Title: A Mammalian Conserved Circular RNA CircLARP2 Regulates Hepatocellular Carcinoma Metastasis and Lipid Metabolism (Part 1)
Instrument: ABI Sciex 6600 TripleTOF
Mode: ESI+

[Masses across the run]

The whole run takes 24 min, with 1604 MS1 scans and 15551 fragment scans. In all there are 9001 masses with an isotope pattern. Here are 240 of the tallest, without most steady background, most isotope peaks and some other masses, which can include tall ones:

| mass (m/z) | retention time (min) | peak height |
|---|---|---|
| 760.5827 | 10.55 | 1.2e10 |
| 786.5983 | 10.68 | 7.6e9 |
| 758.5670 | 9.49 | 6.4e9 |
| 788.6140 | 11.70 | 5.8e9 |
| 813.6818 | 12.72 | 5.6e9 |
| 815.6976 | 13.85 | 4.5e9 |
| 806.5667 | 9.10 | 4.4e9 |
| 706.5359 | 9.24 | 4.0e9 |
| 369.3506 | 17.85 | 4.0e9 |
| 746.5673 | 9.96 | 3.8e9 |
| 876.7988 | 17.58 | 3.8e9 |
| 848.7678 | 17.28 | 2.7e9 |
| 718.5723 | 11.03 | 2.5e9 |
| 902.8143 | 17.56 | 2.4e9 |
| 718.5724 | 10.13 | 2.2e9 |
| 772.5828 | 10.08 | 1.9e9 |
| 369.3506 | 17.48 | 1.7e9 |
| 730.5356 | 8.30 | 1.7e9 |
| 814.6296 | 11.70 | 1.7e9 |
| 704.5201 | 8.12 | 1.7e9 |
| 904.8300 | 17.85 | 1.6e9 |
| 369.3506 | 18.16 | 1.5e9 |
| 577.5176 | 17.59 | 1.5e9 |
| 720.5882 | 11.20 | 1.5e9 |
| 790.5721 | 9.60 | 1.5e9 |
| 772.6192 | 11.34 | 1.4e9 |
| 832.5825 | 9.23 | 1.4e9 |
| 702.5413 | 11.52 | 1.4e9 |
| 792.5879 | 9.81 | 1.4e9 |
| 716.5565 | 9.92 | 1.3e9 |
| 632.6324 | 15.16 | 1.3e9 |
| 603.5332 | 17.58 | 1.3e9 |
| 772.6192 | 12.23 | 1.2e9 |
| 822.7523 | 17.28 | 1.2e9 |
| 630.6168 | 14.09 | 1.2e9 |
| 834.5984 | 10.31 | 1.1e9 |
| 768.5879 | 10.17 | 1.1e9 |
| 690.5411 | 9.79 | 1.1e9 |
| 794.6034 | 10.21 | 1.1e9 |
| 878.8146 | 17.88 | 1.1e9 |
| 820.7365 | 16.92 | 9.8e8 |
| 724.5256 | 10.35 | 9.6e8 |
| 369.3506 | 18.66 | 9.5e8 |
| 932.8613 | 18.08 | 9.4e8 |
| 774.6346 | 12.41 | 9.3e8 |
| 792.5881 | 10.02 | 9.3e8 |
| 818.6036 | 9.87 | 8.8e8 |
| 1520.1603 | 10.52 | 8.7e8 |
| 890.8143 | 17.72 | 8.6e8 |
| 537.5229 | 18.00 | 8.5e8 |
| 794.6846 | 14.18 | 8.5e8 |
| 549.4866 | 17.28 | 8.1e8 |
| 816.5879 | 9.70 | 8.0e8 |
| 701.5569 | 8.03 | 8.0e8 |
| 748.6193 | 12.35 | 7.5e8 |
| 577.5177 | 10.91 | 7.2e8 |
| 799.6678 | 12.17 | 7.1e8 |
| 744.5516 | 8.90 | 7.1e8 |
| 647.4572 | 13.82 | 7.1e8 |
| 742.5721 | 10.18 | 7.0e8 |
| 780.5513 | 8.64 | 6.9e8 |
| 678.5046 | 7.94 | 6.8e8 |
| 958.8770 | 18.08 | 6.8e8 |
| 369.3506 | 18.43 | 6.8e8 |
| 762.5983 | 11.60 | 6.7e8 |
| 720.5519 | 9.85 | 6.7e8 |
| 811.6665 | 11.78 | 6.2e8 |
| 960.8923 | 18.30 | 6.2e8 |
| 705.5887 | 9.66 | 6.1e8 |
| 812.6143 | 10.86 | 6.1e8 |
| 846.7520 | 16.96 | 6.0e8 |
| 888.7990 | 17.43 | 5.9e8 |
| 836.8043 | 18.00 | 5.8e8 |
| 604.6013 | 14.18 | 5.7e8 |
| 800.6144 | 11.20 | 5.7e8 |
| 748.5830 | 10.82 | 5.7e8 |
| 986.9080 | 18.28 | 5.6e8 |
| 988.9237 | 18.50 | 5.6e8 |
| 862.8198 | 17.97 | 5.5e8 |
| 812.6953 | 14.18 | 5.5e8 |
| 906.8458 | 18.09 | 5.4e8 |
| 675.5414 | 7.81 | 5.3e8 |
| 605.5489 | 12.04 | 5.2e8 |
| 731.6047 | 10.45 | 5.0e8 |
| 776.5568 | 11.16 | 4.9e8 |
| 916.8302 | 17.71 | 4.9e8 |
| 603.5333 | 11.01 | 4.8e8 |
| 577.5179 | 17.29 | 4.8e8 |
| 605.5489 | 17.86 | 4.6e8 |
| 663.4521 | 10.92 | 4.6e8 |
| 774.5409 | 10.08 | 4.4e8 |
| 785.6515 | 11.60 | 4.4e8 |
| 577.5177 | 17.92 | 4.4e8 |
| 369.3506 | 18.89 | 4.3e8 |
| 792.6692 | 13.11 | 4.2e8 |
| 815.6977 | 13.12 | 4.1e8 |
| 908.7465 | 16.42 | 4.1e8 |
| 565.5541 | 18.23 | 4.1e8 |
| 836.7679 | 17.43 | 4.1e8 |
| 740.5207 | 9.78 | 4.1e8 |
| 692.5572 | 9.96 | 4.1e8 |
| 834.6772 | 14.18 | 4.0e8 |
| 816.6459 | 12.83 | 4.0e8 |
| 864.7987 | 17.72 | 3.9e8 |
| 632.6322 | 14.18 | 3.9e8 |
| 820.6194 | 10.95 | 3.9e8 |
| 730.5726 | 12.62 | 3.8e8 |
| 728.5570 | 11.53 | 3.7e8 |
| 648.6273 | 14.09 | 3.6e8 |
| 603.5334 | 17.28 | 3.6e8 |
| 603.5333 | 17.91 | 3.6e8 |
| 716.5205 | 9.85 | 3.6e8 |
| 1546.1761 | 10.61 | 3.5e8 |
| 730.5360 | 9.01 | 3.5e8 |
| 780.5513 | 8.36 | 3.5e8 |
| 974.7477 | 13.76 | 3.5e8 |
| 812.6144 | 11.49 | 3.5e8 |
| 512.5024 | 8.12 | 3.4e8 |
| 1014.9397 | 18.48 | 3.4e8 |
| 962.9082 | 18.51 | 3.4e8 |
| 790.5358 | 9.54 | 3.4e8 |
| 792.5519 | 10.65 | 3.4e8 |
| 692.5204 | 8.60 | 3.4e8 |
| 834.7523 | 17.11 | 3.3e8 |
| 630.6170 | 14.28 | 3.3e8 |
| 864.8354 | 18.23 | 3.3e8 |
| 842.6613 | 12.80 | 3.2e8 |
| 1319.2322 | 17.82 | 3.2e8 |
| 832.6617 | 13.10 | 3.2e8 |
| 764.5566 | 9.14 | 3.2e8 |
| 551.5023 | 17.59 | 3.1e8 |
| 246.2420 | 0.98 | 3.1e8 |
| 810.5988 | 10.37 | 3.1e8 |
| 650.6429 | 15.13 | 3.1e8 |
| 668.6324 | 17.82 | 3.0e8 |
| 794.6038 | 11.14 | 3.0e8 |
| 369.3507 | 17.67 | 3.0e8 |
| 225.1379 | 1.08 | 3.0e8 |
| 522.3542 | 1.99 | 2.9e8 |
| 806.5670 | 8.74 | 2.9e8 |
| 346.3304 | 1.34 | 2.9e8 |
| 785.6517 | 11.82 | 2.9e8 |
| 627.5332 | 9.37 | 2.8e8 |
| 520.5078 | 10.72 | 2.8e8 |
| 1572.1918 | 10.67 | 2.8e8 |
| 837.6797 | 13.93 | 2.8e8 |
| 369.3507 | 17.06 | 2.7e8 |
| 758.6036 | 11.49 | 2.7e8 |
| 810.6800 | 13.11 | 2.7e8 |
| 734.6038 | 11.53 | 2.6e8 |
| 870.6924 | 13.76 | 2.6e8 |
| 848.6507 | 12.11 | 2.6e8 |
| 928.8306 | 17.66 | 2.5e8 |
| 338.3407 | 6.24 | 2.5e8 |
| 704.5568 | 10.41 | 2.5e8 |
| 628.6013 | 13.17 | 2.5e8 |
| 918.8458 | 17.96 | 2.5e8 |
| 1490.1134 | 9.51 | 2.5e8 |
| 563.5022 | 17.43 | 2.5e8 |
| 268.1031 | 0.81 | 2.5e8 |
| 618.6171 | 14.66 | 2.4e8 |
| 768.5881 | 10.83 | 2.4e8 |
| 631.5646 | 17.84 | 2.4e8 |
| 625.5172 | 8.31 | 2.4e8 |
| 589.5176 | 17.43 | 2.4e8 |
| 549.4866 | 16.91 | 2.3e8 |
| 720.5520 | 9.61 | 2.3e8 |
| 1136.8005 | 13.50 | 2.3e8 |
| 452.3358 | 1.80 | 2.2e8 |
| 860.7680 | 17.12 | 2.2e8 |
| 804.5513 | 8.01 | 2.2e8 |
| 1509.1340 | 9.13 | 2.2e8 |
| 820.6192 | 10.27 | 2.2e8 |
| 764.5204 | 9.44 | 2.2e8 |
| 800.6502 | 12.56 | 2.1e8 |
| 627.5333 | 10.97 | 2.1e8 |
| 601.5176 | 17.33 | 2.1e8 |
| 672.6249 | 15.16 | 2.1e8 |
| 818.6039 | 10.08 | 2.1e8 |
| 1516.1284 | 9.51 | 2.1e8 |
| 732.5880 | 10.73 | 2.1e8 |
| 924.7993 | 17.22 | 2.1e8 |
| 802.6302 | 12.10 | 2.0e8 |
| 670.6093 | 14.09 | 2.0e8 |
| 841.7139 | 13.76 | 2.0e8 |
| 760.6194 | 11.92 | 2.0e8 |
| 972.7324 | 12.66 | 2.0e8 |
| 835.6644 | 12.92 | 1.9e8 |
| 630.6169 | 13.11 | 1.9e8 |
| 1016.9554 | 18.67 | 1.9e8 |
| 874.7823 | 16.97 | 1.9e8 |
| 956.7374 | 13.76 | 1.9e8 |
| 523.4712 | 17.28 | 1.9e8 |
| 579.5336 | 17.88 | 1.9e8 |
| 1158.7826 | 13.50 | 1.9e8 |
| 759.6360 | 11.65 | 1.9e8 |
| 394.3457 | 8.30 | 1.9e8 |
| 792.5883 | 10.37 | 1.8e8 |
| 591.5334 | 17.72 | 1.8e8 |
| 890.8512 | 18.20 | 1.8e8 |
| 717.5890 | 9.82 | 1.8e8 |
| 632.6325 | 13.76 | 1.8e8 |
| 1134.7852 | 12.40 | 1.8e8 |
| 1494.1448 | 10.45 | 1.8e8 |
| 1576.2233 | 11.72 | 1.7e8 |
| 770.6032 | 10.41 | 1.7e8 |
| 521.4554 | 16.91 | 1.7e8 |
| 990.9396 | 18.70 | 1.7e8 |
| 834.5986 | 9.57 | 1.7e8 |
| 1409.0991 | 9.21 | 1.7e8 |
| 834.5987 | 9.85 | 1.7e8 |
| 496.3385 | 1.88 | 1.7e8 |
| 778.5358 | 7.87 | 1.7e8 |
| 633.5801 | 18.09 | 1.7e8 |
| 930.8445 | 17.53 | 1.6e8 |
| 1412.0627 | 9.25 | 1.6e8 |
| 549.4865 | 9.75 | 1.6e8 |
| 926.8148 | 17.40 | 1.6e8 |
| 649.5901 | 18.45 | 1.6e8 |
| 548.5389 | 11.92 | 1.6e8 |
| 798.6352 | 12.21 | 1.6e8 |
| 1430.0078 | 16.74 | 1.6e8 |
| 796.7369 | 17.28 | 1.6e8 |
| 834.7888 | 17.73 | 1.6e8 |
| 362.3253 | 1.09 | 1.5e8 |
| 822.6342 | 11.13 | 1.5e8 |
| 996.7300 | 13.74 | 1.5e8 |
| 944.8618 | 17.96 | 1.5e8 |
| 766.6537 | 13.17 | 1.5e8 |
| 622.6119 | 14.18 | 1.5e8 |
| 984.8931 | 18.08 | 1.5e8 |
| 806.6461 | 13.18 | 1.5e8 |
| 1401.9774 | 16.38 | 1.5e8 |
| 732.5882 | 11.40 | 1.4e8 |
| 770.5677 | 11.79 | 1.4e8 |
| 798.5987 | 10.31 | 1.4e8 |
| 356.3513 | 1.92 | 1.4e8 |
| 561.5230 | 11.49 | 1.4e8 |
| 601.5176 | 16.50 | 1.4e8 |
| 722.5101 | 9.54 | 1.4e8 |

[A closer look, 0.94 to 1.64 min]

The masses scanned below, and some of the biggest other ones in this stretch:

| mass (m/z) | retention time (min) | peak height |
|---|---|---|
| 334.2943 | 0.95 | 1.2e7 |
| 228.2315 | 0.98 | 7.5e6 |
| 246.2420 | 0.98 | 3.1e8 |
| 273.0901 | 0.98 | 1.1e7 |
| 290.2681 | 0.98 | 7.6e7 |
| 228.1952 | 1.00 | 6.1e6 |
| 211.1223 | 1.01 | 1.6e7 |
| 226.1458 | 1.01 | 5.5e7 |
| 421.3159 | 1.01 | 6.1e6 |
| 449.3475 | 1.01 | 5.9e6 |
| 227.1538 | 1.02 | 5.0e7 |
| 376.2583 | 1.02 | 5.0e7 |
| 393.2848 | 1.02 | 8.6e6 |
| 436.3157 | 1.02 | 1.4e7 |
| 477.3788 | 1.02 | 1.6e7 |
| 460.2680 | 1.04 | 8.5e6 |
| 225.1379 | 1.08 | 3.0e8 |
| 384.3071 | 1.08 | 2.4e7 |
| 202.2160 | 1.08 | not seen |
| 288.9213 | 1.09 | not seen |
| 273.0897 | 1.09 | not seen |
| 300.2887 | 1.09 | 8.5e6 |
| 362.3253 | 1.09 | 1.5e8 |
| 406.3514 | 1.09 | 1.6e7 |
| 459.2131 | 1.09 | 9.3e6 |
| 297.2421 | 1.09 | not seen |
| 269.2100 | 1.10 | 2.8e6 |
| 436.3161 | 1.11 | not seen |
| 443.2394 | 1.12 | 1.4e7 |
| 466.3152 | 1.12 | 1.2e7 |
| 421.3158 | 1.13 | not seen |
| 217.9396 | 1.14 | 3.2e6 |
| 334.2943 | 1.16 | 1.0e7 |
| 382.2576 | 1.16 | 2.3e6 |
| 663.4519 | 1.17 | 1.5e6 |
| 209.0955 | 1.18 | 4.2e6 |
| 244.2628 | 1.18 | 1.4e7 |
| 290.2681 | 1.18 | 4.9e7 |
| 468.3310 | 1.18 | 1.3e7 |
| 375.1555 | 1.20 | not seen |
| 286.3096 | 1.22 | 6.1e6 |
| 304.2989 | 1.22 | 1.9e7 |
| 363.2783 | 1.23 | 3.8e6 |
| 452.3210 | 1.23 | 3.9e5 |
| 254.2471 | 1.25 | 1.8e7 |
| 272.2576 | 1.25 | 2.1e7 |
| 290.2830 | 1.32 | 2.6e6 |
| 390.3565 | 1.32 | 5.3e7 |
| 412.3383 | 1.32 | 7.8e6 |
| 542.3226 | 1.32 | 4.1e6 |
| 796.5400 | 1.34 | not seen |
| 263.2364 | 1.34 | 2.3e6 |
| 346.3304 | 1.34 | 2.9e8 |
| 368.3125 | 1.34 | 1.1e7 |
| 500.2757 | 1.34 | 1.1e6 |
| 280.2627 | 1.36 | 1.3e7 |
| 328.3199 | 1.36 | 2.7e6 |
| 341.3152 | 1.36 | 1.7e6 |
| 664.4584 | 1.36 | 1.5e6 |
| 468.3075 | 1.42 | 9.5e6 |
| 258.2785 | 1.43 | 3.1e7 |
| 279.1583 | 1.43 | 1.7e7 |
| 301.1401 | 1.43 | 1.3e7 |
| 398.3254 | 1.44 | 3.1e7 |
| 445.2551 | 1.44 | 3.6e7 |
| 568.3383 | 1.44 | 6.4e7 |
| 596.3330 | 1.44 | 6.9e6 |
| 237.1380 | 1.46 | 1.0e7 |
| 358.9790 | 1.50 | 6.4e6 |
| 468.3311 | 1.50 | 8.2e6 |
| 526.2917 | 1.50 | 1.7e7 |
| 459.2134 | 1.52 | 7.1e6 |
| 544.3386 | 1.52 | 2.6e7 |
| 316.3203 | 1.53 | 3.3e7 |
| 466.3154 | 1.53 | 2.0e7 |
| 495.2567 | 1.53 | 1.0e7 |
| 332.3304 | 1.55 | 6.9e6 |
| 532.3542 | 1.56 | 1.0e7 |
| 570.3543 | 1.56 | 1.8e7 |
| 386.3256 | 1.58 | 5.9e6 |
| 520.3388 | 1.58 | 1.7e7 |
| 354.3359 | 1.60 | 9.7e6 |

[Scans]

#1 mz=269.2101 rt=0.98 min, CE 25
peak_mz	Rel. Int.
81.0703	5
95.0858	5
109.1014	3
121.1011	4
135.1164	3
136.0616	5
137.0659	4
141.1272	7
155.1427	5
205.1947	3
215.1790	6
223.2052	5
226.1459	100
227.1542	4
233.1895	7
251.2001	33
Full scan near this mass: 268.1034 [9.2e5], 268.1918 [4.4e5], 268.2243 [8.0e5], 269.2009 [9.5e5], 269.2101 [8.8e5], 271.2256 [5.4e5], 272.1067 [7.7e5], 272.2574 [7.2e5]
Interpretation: The ion is C16H29O3+. This ion alone may not settle the call. Much of the strong signal is not assigned to this ion. The spectrum may be mixed.

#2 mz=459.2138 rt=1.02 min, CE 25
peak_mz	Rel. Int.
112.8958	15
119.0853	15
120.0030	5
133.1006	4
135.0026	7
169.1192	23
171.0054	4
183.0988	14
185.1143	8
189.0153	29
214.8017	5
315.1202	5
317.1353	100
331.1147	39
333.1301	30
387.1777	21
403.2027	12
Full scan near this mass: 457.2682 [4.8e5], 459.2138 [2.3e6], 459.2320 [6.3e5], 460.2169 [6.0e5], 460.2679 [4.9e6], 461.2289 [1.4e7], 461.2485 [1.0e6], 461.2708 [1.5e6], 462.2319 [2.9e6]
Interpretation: Tentative composition C24H36KO6+. This ion alone may not settle the call.

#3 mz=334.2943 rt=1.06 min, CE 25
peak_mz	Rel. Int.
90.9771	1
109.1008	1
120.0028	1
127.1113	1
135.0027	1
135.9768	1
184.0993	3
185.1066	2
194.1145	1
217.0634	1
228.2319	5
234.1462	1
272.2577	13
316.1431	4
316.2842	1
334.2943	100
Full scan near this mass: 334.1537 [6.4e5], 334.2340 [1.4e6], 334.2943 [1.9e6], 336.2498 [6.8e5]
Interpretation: Ion C18H40NO4+, likely [M+H]+ of C18H39NO4; structure open. This scan alone may not settle the call. (p = 0.88) The spectrum may be mixed.
Possible structures for C18H39NO4 [M+H]+ (probability): CCCCCCCCCCCC[N+]([O-])(CCO)CCOCCO (in silico) (0.11); 3-[2,3-dihydroxypropyl(dodecyl)amino]propane-1,2-diol, CCCCCCCCCCCCN(CC(O)CO)CC(O)CO (0.10); not listed (0.79)
Annotated peaks: 334.2943: C18H40NO4+ (precursor); 316.2842: C18H38NO3+ (loss of H2O); 272.2577: C16H34NO2+ (loss of C2H6O2); 228.2319: C14H30NO+; 127.1113: C8H15O+; 109.1008: C8H13+

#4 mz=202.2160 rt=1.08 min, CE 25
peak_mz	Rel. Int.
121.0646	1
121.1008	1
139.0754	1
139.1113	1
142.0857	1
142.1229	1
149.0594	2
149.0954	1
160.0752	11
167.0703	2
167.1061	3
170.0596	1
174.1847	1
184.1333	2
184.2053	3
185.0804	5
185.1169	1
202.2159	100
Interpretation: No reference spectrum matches. No confident formula. Losses from the precursor: H2O to 184.2053.

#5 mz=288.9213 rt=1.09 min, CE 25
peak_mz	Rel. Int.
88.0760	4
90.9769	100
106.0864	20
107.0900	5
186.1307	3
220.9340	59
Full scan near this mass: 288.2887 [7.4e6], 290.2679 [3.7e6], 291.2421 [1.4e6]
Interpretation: Reads as inorganic or metal-containing ion. (p = 0.80)

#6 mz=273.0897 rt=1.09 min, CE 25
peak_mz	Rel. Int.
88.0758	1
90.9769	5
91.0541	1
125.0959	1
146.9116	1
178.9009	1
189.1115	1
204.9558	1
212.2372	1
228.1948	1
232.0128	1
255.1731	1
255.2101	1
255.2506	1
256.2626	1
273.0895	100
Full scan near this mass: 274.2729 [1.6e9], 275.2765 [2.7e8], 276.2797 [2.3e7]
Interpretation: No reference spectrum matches. No confident formula. Fragments with one fitting formula: 125.0959 C8H13O+, 91.0541 C7H7+, 88.0758 C4H10NO+.

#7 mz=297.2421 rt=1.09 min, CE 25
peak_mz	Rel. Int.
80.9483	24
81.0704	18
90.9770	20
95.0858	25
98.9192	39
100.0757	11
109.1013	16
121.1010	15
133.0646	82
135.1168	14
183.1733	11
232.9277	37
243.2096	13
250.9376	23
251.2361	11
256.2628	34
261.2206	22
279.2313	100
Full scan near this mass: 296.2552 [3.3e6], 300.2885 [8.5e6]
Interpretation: The ion is C18H33O3+. (p = 1.00).
Annotated peaks: 279.2313: C18H31O2+ (loss of H2O); 261.2206: C18H29O+ (loss of 2 H2O); 135.1168: C10H15+; 133.0646: C9H9O+; 121.1010: C9H13+; 109.1013: C8H13+; 95.0858: C7H11+; 81.0704: C6H9+

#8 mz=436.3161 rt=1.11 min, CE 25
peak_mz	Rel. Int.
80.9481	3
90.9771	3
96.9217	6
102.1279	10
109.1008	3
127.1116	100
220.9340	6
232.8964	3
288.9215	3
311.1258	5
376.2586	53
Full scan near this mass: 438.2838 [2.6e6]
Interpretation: Tentative composition C24H42N3O4+. (p = 0.74).
Annotated peaks: 376.2586: C21H34N3O3+ (loss of C3H8O); 127.1116: C8H15O+; 102.1279: C6H16N+

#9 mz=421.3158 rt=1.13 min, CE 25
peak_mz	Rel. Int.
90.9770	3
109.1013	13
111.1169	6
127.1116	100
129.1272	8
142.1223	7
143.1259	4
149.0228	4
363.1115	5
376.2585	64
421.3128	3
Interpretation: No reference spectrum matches. No confident formula. Losses from the precursor: C2H7N to 376.2585. Fragments with one fitting formula: 142.1223 C8H16NO+, 129.1272 C8H17O+, 127.1116 C8H15O+, 111.1169 C8H15+, 109.1013 C8H13+.

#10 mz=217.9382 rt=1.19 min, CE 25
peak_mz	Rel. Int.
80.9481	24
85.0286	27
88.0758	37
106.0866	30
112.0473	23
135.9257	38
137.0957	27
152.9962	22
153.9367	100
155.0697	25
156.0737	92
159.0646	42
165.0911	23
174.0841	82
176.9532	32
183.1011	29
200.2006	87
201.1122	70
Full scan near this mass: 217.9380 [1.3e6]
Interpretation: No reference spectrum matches. No confident formula.

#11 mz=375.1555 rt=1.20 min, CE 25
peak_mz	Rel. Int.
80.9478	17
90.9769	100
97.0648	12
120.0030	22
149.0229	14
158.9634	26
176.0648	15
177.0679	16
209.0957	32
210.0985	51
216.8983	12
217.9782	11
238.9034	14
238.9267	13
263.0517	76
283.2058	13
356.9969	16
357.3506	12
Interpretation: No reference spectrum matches. No confident formula. Fragments with one fitting formula: 149.0229 C8H5O3+, 97.0648 C6H9O+.

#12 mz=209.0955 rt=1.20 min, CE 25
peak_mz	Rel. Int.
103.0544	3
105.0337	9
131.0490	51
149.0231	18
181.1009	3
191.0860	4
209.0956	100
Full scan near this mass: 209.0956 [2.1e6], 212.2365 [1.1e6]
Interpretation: Chalcone, O=C(C=Cc1ccccc1)c1ccccc1; C15H12O, [M+H]+. No standard was run. (p = 0.96).
Possible structures for C15H12O [M+H]+ (probability): Chalcone, O=C(C=Cc1ccccc1)c1ccccc1 (0.96); not listed (0.04)
Annotated peaks: 209.0956: C15H13O+ (precursor); 191.0860: C15H11+ (loss of H2O); 181.1009: C14H13+ (loss of CO); 131.0490: C9H7O+ (loss of C6H6); 105.0337: C7H5O+ benzoyl; 103.0544: C8H7+ (piece *C=Cc1ccccc1)

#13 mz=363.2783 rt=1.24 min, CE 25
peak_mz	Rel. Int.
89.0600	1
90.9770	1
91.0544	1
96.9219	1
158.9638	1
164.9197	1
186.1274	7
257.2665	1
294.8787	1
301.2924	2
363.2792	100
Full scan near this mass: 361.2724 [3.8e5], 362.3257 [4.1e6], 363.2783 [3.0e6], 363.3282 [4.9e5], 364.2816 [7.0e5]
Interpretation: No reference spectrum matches. Tentative formulas, best first: C25H35N2+, score 0.34. Fragments with one fitting formula: 91.0544 C7H7+, 89.0600 C4H9O2+.

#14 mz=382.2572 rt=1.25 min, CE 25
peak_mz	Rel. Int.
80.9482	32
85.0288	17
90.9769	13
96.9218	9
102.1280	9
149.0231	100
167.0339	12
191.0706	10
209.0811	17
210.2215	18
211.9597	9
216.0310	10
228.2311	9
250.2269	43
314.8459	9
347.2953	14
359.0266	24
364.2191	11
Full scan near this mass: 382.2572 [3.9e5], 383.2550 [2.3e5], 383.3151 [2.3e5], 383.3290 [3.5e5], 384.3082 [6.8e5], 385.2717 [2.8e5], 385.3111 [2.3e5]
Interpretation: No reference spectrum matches. No confident formula. Fragments with one fitting formula: 102.1280 C6H16N+, 85.0288 C4H5O2+.

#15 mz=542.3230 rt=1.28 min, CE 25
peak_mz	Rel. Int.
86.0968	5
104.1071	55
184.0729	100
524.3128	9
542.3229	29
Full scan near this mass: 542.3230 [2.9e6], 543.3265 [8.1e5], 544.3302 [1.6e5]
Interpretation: Lipid: LPC 20:5 (C28H48NO7P, [M+H]+). Double-bond position and branching are not determined.
Annotated peaks: 542.3229: C28H49NO7P+ (precursor); 524.3128: C28H47NO6P+ (loss of H2O); 184.0729: C5H15NO4P+; 104.1071: C5H14NO+; 86.0968: C5H12N+

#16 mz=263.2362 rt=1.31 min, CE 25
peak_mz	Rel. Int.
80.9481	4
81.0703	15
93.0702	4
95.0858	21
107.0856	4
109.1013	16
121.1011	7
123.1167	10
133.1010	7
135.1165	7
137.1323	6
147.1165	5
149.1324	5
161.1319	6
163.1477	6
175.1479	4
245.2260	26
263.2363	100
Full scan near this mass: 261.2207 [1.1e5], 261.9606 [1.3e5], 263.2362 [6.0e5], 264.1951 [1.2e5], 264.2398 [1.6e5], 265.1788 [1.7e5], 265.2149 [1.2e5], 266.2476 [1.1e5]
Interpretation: The ion is C18H31O+. (p = 1.00). Class: Fatty Acyls.
Annotated peaks: 263.2363: C18H31O+ (precursor); 245.2260: C18H29+ (loss of H2O); 175.1479: C13H19+ (loss of C5H12O); 163.1477: C12H19+; 161.1319: C12H17+; 149.1324: C11H17+; 147.1165: C11H15+; 137.1323: C10H17+; 135.1165: C10H15+; 133.1010: C10H13+; 123.1167: C9H15+; 121.1011: C9H13+; 109.1013: C8H13+; 107.0856: C8H11+; 95.0858: C7H11+; 93.0702: C7H9+; 81.0703: C6H9+

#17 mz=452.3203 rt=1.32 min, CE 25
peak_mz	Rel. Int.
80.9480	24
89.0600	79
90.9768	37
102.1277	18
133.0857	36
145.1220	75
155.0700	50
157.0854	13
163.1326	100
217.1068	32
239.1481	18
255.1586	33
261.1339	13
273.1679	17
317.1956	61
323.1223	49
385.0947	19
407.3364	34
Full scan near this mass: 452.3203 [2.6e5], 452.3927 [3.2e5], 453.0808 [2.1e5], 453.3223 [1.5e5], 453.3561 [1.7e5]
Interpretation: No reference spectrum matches. No confident formula. Fragments with one fitting formula: 163.1326 C8H19O3+, 155.0700 C8H11O3+, 145.1220 C8H17O2+, 133.0857 C6H13O3+, 102.1277 C6H16N+, 89.0600 C4H9O2+. Possible markers: 133.0857 (polyethylene glycol unit), 89.0600 (polyethylene glycol unit). The spectrum may be mixed.

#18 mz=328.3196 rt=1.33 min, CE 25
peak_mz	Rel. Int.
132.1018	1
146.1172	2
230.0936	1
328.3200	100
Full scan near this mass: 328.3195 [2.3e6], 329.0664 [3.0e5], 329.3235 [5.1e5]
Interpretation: The ion is C20H42NO2+. This scan alone may not settle the call. (p = 0.96).
Annotated peaks: 328.3200: C20H42NO2+ (precursor); 146.1172: C7H16NO2+; 132.1018: C6H14NO2+

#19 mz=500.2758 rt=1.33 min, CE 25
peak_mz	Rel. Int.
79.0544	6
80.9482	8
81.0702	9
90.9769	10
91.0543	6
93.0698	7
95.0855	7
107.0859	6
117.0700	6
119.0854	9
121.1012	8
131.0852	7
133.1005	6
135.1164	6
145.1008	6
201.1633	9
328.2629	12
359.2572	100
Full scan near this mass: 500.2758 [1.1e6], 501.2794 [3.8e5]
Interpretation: LPE 20:5, C25H42NO7P, [M+H]+; lysophosphatidylethanolamine by its class-specific fragments. The chain is known only by its carbons and double bonds.
Annotated peaks: 359.2572: C23H35O3+; 328.2629: C22H34NO+; 201.1633: C15H21+; 145.1008: C11H13+; 135.1164: C10H15+; 133.1005: C10H13+; 131.0852: C10H11+; 121.1012: C9H13+; 119.0854: C9H11+; 117.0700: C9H9+; 107.0859: C8H11+; 95.0855: C7H11+; 93.0698: C7H9+; 91.0543: C7H7+; 81.0702: C6H9+; 79.0544: C6H7+

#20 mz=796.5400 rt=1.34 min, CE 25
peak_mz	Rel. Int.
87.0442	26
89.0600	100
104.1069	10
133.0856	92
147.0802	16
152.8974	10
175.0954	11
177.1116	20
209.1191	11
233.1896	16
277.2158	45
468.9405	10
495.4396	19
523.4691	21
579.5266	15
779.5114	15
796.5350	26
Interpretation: Ion C40H78NO14+, likely [M+NH4]+ of C40H74O14; structure open. (p = 0.85).
Possible structures for C40H74O14 [M+NH4]+ (probability): Triton X-100.13, CC(C)(C)CC(C)(C)c1ccc(OCCOCCOCCOCCOCCOCCOCCOCCOCCOCCOCCOCCOCCO)cc1 (0.49); CCCCCCCCc1ccc(OCCOCCOCCOCCOCCOCCOCCOCCOCCOCCOCCOCCOCCO)cc1 (0.22); not listed (0.29)
Annotated peaks: 796.5350: C40H78NO14+ (precursor); 495.4396: C31H59O4+; 277.2158: C18H29O2+; 233.1896: C16H25O+; 209.1191: C15H15N+•; 177.1116: C8H17O4+; 147.0802: C10H11O+; 133.0856: C6H13O3+; 89.0600: C4H9O2+; 87.0442: C4H7O2+

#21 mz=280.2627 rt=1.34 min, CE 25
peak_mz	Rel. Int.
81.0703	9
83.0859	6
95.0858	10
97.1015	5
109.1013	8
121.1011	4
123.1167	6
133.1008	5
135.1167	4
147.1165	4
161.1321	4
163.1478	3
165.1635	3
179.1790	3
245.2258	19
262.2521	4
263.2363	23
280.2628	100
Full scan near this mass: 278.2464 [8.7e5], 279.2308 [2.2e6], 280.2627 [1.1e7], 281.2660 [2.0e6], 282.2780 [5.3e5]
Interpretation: The ion is C18H34NO+. (p = 1.00).
Annotated peaks: 280.2628: C18H34NO+ (precursor); 263.2363: C18H31O+ (loss of NH3); 245.2258: C18H29+ (loss of H2O + NH3); 179.1790: C13H23+; 165.1635: C12H21+; 163.1478: C12H19+; 147.1165: C11H15+; 135.1167: C10H15+; 133.1008: C10H13+; 123.1167: C9H15+; 121.1011: C9H13+; 109.1013: C8H13+; 97.1015: C7H13+; 95.0858: C7H11+; 83.0859: C6H11+; 81.0703: C6H9+

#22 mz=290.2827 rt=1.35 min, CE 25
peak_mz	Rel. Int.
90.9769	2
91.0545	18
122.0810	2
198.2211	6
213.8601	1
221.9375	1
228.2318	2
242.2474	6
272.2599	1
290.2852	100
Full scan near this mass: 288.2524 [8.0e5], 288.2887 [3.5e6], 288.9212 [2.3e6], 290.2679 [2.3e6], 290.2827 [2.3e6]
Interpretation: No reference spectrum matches. No confident formula. Fragments with one fitting formula: 91.0545 C7H7+. Possible markers: 91.0545 (benzyl or tropylium). The spectrum may be mixed.

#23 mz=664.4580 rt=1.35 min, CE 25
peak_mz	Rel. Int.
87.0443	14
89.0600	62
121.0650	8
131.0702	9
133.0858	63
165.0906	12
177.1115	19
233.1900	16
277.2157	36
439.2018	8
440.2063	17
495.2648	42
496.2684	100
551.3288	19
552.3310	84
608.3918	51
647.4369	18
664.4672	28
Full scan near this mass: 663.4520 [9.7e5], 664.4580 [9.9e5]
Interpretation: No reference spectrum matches. No confident formula. Fragments with one fitting formula: 133.0858 C6H13O3+, 131.0702 C6H11O3+, 121.0650 C8H9O+, 89.0600 C4H9O2+, 87.0443 C4H7O2+. Possible markers: 133.0858 (polyethylene glycol unit), 89.0600 (polyethylene glycol unit).

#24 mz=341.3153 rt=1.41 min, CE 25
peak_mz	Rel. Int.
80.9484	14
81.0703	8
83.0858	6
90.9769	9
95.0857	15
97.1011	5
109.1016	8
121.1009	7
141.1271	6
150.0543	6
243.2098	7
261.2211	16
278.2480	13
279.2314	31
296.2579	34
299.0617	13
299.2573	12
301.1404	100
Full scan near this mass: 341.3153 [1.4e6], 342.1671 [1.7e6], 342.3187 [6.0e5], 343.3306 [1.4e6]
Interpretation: Tentative composition C20H41N2O2+. This spectrum alone may not be enough to confirm it. Much of the strong signal is not assigned to this ion.

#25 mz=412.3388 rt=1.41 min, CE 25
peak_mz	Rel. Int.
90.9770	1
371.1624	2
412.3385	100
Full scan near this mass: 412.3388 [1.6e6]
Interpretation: Tentative composition C22H47NNaO4+. This ion alone may not settle the call.

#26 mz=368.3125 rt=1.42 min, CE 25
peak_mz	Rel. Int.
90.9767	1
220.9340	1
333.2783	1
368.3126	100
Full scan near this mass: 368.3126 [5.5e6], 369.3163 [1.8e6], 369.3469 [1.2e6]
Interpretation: The ion is C20H43NNaO3+. This ion alone may not settle the call.

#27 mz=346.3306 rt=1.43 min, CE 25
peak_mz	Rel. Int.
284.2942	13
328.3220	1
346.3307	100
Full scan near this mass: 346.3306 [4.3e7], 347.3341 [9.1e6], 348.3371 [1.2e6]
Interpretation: [M+H]+ of C20H43NO3; a weak lead is 2-[2-(2-hydroxyethoxy)ethyl-tetradecylamino]ethanol, CCCCCCCCCCCCCCN(CCO)CCOCCO or something close to it. (p = 0.65). Class: Organonitrogen compounds.
Annotated peaks: 346.3307: C20H44NO3+ (precursor); 328.3220: C20H42NO2+ (loss of H2O); 284.2942: C18H38NO+ (loss of C2H6O2)

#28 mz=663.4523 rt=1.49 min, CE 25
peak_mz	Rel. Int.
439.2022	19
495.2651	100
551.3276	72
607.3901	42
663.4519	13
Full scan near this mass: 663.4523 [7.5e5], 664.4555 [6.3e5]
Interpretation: [M+H]+, C42H63O4P, c1cc(C(C)(C)C)cc(C(C)(C)C)c1OP(=O)(Oc1ccc(C(C)(C)C)cc1C(C)(C)C)Oc1ccc(C(C)(C)C)cc1C(C)(C)C, Tris(2,4-di-tert-butylphenyl)phosphate [level 2] Isomers are not excluded.
Annotated peaks: 663.4519: C42H64O4P+ (precursor); 607.3901: C38H56O4P+ (loss of C4H8); 551.3276: C34H48O4P+; 495.2651: C30H40O4P+; 439.2022: C26H32O4P+

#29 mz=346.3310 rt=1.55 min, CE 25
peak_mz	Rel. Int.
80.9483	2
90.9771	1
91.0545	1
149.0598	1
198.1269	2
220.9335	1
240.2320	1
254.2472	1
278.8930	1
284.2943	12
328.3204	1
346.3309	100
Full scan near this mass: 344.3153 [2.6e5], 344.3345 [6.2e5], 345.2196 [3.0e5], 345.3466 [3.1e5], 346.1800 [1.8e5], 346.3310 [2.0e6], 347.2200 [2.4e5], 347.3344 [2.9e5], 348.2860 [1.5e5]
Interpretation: [M+H]+ of C20H43NO3; a weak lead is 2-[2-(2-hydroxyethoxy)ethyl-tetradecylamino]ethanol, CCCCCCCCCCCCCCN(CCO)CCOCCO or something close to it. (p = 0.64).
Annotated peaks: 346.3309: C20H44NO3+ (precursor); 328.3204: C20H42NO2+ (loss of H2O); 284.2943: C18H38NO+ (loss of C2H6O2); 91.0545: C7H7+

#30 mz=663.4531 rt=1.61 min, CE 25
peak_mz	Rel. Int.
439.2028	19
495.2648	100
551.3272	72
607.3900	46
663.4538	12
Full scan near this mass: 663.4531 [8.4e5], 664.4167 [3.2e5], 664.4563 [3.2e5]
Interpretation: [M+H]+, C42H63O4P, CC(C)(C)c1cc(C(C)(C)C)ccc1OP(=O)(Oc1ccc(C(C)(C)C)cc1C(C)(C)C)Oc1ccc(C(C)(C)C)cc1C(C)(C)C, Tris(2,4-di-tert-butylphenyl)phosphate [level 2].
Annotated peaks: 663.4538: C42H64O4P+ (precursor); 607.3900: C38H56O4P+ (loss of C4H8); 551.3272: C34H48O4P+; 495.2648: C30H40O4P+; 439.2028: C26H32O4P+

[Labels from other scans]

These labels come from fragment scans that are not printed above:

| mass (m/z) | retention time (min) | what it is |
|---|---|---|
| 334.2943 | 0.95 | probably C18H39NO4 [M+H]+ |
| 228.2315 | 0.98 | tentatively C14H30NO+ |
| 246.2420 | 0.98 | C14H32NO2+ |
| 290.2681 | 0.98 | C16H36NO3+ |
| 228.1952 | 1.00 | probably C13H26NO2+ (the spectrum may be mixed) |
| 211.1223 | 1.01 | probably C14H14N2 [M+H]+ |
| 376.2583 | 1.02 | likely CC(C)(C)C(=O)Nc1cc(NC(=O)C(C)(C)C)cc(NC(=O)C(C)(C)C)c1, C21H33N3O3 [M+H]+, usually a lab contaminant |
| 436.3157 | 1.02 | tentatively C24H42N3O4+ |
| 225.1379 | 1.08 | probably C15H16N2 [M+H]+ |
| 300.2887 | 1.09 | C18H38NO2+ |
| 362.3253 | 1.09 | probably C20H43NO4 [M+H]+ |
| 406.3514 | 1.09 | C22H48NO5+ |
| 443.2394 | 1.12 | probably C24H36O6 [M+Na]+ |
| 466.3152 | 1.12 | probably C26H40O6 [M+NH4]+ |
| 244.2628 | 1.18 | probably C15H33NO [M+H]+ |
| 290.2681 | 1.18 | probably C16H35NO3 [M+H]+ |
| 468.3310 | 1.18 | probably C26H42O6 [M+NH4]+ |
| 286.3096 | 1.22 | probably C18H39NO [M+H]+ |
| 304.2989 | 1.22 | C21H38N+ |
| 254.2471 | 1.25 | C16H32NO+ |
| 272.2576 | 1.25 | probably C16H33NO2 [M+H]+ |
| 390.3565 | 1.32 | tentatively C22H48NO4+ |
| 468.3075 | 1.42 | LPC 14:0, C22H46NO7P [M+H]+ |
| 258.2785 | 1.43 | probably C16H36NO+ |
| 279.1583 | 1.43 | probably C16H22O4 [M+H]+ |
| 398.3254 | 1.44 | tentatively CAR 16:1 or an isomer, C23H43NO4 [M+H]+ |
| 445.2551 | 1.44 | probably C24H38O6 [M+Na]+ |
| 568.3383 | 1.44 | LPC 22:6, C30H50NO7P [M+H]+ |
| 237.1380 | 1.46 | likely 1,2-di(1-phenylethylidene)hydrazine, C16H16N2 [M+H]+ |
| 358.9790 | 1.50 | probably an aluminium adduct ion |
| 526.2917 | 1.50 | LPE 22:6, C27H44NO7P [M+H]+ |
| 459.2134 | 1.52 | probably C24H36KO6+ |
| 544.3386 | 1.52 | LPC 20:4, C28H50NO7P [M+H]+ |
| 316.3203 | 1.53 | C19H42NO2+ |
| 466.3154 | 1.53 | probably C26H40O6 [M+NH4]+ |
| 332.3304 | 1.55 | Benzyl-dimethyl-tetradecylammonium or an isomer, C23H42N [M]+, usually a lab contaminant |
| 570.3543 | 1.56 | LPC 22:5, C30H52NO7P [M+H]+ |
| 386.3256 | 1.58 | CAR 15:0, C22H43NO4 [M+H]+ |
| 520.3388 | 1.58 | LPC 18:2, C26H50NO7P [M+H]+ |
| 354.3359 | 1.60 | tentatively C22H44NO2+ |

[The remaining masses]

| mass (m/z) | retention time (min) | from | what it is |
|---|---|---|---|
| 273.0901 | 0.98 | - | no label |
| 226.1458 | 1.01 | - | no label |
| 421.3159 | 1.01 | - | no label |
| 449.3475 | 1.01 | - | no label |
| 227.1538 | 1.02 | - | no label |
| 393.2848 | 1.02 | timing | probably [M+NH4]+ of the molecule that gives 376.2583 (C21H33N3O3), usually a lab contaminant |
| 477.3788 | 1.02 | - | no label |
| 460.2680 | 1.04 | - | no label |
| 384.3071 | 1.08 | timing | probably [M+Na]+ of the molecule that gives 362.3253 (C20H43NO4) |
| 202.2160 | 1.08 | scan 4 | no label |
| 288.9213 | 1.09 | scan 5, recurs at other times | probably an inorganic or metal-containing ion (not in the survey scan, so doubtful) (perhaps background, or a peak's tail) |
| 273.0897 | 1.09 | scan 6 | no label |
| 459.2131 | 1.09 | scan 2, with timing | probably [M+K]+ of the molecule that gives 443.2394 (C24H36O6) |
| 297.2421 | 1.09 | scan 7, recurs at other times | C18H33O3+ (not in the survey scan, so doubtful) (perhaps background, or a peak's tail) |
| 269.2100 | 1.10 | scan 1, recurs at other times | probably C16H29O3+ (the spectrum may be mixed) (perhaps background, or a peak's tail) |
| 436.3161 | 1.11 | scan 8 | tentatively C24H42N3O4+ (not in the survey scan, so doubtful) |
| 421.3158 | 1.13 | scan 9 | no label |
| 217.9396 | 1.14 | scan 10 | no label |
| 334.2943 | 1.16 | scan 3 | probably C18H39NO4 [M+H]+ (the spectrum may be mixed) |
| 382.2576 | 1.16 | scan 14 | no label |
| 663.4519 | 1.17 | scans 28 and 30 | putatively Tris(2,4-di-tert-butylphenyl)phosphate, C42H63O4P [M+H]+, usually a lab contaminant |
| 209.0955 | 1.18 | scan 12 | Chalcone, C15H12O [M+H]+ |
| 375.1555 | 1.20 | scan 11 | no label |
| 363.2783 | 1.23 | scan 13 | no label |
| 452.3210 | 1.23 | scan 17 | no label |
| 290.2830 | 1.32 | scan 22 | no label |
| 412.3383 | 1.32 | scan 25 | tentatively C22H47NNaO4+ |
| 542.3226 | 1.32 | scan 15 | LPC 20:5, C28H48NO7P [M+H]+ |
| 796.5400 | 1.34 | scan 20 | probably C40H74O14 [M+NH4]+ (not in the survey scan, so doubtful) |
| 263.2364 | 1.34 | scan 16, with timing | C18H31O+, probably an in-source fragment of the molecule that gives 280.2627 (C18H34NO+) |
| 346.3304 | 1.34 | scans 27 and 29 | tentatively 2-[2-(2-hydroxyethoxy)ethyl-tetradecylamino]ethanol or an isomer, C20H43NO3 [M+H]+, usually a lab contaminant |
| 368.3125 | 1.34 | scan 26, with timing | probably [M+Na]+ of the molecule that gives 346.3304 (C20H43NO3), usually a lab contaminant |
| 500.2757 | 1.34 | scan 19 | LPE 20:5, C25H42NO7P [M+H]+ |
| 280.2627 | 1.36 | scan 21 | C18H34NO+ |
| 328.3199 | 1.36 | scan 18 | probably C20H42NO2+ |
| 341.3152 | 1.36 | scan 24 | tentatively C20H41N2O2+ (the spectrum may be mixed) |
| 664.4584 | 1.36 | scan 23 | no label |
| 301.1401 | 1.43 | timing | probably [M+Na]+ of the molecule that gives 279.1583 (C16H22O4) |
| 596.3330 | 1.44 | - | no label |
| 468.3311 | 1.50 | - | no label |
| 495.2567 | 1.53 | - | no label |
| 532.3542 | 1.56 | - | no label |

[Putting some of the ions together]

- At 1.02 min, 2 masses probably come from one molecule, likely CC(C)(C)C(=O)Nc1cc(NC(=O)C(C)(C)C)cc(NC(=O)C(C)(C)C)c1 (C21H33N3O3), usually a lab contaminant: 376.2583 [M+H]+ and 393.2848 [M+NH4]+.
- At 1.09 min, 2 masses probably come from one molecule, C20H43NO4: 362.3253 [M+H]+ and 384.3071 [M+Na]+.
- At 1.12 min, 2 masses probably come from one molecule, C24H36O6: 443.2394 [M+Na]+ and 459.2131 [M+K]+.
- At 1.34 min, 2 masses probably come from one molecule, tentatively 2-[2-(2-hydroxyethoxy)ethyl-tetradecylamino]ethanol or an isomer (C20H43NO3), usually a lab contaminant: 346.3304 [M+H]+ and 368.3125 [M+Na]+.
- At 1.43 min, 2 masses probably come from one molecule, C16H22O4: 279.1583 [M+H]+ and 301.1401 [M+Na]+.